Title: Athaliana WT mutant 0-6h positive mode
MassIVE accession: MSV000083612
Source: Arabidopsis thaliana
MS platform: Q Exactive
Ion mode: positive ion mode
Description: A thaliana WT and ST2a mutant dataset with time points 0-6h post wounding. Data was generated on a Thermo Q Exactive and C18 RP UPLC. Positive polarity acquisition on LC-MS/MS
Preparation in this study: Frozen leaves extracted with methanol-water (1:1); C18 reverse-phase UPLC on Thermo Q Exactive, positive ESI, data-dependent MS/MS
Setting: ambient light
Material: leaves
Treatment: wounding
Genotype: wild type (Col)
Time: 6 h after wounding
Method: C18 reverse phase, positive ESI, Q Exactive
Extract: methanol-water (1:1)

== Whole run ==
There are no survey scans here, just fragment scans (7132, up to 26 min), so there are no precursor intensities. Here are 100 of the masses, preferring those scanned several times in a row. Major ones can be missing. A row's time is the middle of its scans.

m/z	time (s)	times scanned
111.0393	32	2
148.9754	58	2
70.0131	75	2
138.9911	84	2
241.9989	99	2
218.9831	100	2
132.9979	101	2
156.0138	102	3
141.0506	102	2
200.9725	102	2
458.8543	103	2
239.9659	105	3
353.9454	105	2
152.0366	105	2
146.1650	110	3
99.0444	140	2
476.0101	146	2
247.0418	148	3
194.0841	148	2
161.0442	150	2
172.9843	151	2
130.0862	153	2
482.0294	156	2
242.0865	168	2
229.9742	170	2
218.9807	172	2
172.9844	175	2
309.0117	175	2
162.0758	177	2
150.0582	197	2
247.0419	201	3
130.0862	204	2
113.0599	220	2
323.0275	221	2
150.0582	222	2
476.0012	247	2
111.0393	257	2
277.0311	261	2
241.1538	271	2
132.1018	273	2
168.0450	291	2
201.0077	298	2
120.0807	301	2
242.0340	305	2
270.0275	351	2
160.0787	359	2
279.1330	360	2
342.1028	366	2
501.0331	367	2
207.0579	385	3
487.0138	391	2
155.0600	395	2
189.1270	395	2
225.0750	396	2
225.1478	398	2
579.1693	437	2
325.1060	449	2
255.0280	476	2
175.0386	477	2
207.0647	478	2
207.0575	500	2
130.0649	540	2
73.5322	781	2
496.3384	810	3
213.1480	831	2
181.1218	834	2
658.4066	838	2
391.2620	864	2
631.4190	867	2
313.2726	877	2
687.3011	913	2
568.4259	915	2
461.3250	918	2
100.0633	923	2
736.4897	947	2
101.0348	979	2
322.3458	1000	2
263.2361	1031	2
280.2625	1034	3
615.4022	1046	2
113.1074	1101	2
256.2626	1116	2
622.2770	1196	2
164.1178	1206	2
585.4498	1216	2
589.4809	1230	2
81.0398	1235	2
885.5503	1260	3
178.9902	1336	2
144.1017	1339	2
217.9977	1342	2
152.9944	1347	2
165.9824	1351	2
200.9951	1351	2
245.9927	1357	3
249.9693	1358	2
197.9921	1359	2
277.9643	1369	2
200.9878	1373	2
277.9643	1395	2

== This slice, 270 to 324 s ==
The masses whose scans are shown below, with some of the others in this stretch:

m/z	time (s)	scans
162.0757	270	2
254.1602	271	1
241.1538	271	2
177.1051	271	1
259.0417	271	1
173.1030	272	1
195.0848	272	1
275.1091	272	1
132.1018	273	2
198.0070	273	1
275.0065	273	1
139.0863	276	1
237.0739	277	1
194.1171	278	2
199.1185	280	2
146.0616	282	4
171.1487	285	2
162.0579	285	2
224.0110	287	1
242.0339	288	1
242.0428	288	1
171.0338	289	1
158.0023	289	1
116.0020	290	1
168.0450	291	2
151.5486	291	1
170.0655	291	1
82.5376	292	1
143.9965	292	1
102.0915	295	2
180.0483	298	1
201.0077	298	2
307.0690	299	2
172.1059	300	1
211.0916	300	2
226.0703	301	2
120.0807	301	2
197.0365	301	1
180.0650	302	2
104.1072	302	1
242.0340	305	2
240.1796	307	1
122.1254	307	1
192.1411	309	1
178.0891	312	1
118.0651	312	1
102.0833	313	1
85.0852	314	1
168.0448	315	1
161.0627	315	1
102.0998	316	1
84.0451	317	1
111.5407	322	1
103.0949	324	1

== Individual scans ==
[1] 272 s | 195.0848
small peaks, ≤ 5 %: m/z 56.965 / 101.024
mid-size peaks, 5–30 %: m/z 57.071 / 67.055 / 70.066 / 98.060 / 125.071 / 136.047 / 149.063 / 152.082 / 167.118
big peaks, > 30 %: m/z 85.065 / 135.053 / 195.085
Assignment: Tentative composition C6H12N4NaO2+.
Fragment ions:
57.071 = C4H9+ loss of C2H3N4NaO2
70.066 = C4H8N+ loss of C2H4N3NaO2
98.060 = C5H8NO+ loss of CH4N3NaO
125.071 = C6H9N2O+ loss of H3N2NaO
135.053 = C5H8N2NaO+ loss of CH4N2O
195.085 = C6H12N4NaO2+ (precursor)

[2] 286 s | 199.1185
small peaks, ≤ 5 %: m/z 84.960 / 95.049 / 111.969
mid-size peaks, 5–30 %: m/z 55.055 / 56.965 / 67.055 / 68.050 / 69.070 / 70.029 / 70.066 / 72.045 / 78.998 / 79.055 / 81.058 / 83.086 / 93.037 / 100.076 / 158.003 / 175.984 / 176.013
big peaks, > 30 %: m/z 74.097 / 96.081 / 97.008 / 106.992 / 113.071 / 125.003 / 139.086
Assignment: Likely formula C8H14N4O2 ([M+H]+, ion C8H15N4O2+).
Fragment ions:
55.055 = C4H7+ loss of C4H8N4O2
67.055 = C5H7+ loss of C3H8N4O2
68.050 = C4H6N+ loss of C4H9N3O2
69.070 = C5H9+ loss of C3H6N4O2
70.029 = C3H4NO+ loss of C5H11N3O
70.066 = C4H8N+ loss of C4H7N3O2
72.045 = C3H6NO+ loss of C5H9N3O
74.097 = C4H12N+ loss of C4H3N3O2
79.055 = C6H7+ loss of C2H8N4O2
83.086 = C6H11+ loss of C2H4N4O2
95.049 = C6H7O+ loss of C2H8N4O
96.081 = C6H10N+ loss of C2H5N3O2
100.076 = C5H10NO+ loss of C3H5N3O
113.071 = C5H9N2O+ loss of C3H6N2O
139.086 = C7H11N2O+ loss of CH4N2O

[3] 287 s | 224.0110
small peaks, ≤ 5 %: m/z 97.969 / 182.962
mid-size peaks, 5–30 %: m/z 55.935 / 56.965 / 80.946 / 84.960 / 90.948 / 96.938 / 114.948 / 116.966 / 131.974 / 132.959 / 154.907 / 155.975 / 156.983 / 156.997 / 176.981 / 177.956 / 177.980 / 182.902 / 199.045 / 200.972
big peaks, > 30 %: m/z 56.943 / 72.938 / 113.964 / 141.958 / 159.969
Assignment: Likely inorganic or metal-containing ion.

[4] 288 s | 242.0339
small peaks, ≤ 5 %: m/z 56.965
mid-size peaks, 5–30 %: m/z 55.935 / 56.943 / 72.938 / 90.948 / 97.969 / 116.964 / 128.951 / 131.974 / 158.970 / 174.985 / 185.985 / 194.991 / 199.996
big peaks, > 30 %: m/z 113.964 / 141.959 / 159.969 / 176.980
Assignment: Likely inorganic or metal-containing ion.

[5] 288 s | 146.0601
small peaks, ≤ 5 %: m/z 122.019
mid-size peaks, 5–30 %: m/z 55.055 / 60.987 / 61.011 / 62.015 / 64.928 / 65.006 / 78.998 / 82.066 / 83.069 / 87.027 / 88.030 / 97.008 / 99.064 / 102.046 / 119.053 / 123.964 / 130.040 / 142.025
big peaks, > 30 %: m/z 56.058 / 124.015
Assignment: Tentative composition C9H8NO+. A better scan would help confirm this. Some main peaks are unassigned, so the spectrum may be mixed.

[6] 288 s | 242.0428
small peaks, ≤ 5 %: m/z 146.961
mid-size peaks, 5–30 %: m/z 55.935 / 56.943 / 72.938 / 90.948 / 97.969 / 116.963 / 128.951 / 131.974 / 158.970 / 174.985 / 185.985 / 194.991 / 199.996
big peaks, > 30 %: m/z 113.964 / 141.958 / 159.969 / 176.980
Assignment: Likely inorganic or metal-containing ion.

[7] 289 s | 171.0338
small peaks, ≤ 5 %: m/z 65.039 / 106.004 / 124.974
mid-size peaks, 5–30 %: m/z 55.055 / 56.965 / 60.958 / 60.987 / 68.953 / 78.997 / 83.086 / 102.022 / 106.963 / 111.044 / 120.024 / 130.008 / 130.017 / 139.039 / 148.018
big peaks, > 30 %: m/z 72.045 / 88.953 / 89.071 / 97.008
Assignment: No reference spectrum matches. Formula: undetermined. By mass alone: 111.044 C6H7O2+, 55.055 C4H7+.

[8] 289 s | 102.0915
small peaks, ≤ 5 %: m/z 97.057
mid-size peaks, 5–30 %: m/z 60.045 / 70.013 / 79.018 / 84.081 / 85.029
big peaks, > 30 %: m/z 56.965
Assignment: Tentative composition C5H12NO+. A better scan would help confirm this. Some main peaks are unassigned, so the spectrum may be mixed.

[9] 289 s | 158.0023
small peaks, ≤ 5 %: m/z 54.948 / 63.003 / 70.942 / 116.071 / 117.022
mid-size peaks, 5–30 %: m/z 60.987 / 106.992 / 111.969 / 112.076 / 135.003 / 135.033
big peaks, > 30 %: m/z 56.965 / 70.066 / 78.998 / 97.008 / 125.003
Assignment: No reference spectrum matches. Formula: undetermined.

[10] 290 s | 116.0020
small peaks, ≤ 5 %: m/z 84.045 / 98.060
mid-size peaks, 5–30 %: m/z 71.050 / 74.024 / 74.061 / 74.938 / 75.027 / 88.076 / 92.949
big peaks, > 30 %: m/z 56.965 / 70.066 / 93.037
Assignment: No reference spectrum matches. Formula: undetermined.

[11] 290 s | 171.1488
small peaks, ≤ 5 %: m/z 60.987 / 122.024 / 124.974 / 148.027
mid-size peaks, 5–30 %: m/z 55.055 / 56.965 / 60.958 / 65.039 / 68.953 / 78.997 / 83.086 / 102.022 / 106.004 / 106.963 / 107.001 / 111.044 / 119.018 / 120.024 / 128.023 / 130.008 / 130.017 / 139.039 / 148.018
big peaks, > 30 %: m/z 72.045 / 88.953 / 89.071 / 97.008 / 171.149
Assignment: [M+H]+ of C9H18N2O; a weak lead is 3-Cyclohexyl-1,1-dimethylurea, CN(C)C(=O)NC1CCCCC1 or something close to it.

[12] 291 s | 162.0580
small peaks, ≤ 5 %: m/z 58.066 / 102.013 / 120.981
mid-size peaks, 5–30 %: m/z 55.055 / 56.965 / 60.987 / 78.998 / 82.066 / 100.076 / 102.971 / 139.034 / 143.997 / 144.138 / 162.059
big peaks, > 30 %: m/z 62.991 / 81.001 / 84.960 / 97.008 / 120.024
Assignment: Likely formula C6H11NO2S ([M+H]+, ion C6H12NO2S+). Class: Sulfonyls.
Possible structures for C6H11NO2S [M+H]+ (probability):
5-methylsulfonylpentanenitrile, CS(=O)(=O)CCCCC#N, p=12%
not listed, p=88%
Fragment ions:
55.055 = C4H7+ loss of C2H5NO2S
58.066 = C3H8N+ loss of C3H4O2S
62.991 = CH3OS+ loss of C5H9NO
81.001 = CH5O2S+ loss of C5H7N
82.066 = C5H8N+ loss of CH4O2S
100.076 = C5H10NO+ loss of CH2OS
162.059 = C6H12NO2S+ (precursor)

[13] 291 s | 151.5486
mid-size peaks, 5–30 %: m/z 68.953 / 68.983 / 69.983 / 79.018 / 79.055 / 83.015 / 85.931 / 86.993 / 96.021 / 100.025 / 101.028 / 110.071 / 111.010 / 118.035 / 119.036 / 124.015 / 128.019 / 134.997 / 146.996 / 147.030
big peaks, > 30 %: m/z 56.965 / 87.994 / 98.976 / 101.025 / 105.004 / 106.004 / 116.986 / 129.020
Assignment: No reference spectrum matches. Formula: undetermined.

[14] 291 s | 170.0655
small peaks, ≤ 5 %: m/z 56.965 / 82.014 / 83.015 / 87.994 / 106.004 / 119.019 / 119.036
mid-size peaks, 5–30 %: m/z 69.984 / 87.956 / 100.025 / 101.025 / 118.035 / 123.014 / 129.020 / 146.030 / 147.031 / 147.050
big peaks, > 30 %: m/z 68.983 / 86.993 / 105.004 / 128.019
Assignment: Reads as magnesium adduct ion (MgC6H12NO3+).

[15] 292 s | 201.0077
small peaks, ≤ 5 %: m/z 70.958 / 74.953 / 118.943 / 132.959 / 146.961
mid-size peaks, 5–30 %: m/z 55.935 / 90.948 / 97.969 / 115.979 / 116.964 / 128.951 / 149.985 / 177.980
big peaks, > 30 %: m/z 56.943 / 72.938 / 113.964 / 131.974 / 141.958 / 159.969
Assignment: Likely inorganic or metal-containing ion.

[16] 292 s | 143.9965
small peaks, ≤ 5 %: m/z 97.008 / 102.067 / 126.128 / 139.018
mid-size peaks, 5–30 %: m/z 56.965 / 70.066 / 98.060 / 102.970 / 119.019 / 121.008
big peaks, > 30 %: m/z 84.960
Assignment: Likely inorganic or metal-containing ion.

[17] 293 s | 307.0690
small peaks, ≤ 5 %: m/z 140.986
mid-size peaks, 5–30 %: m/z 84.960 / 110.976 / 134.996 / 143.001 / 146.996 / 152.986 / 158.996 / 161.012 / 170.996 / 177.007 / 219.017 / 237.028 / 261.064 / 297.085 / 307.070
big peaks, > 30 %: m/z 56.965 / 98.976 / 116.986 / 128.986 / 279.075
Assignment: Reads as calcium adduct ion (CaC10H19O8+).

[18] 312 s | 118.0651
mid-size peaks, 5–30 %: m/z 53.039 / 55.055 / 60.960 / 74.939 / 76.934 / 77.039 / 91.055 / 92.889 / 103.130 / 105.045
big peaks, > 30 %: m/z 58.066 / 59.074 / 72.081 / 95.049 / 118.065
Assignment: The ion is C8H8N+.

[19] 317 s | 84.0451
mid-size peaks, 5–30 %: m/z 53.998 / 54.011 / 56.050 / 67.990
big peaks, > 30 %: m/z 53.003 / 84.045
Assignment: Likely formula C4H5NO ([M+H]+, ion C4H6NO+).
Fragment ions:
53.003 = C3HO+ loss of CH5N
53.998 = C2NO+ loss of C2H6
56.050 = C3H6N+ loss of CO
84.045 = C4H6NO+ (precursor)

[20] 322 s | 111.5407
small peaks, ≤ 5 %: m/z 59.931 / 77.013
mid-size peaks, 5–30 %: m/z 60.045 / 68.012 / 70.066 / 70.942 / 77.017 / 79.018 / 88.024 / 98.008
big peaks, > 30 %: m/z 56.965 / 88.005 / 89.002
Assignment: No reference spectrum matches. Formula: undetermined.

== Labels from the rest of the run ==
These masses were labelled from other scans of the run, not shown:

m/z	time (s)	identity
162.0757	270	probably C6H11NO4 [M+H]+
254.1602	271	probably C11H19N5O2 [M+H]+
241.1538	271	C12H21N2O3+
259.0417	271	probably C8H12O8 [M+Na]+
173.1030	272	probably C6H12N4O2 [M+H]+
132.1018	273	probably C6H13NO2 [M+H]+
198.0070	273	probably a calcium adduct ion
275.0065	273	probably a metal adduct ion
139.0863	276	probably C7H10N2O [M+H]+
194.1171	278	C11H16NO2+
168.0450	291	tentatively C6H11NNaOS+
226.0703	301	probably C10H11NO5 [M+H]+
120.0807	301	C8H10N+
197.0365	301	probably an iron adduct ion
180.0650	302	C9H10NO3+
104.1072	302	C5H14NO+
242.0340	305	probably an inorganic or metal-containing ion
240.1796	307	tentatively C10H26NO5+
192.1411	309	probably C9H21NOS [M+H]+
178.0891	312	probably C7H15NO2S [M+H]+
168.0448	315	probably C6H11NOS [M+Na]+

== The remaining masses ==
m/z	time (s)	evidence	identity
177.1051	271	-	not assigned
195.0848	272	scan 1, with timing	probably [M+Na]+ of the molecule that gives 173.1030 (C6H12N4O2)
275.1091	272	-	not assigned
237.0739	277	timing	probably [M+K]+ of the molecule that gives 199.1185 (C8H14N4O2)
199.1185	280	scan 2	probably C8H14N4O2 [M+H]+
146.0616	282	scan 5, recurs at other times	tentatively C9H8NO+ (the spectrum may be mixed) (perhaps background, or a peak's tail)
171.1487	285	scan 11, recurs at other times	tentatively 3-Cyclohexyl-1,1-dimethylurea or an isomer, C9H18N2O [M+H]+ (perhaps background, or a peak's tail)
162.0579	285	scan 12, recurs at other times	probably C6H11NO2S [M+H]+ (perhaps background, or a peak's tail)
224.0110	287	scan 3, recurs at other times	probably an inorganic or metal-containing ion (perhaps background, or a peak's tail)
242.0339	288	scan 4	probably an inorganic or metal-containing ion
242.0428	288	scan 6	probably an inorganic or metal-containing ion
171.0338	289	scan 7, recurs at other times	not assigned (perhaps background, or a peak's tail)
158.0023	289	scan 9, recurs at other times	not assigned (perhaps background, or a peak's tail)
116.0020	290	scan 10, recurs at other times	not assigned (perhaps background, or a peak's tail)
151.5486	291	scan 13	not assigned
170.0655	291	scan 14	probably a magnesium adduct ion
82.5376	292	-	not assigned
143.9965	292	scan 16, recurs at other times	probably an inorganic or metal-containing ion (perhaps background, or a peak's tail)
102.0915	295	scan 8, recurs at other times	tentatively C5H12NO+ (the spectrum may be mixed) (perhaps background, or a peak's tail)
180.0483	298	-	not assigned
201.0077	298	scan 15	probably an inorganic or metal-containing ion
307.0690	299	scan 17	probably a calcium adduct ion
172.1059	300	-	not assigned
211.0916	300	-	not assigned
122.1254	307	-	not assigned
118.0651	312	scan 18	probably C8H8N+
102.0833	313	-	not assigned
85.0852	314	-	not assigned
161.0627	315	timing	probably [M+H-NH3]+ of the molecule that gives 178.0891 (C7H15NO2S)
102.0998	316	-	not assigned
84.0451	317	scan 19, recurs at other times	probably C4H5NO [M+H]+ (perhaps background, or a peak's tail)
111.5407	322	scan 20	not assigned
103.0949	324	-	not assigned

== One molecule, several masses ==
- At 272 s, 2 masses probably come from one molecule, C6H12N4O2: 173.1030 [M+H]+ and 195.0848 [M+Na]+.
- At 280 s, 2 masses probably come from one molecule, C8H14N4O2: 199.1185 [M+H]+ and 237.0739 [M+K]+.
- At 312 s, 2 masses probably come from one molecule, C7H15NO2S: 178.0891 [M+H]+ and 161.0627 [M+H-NH3]+.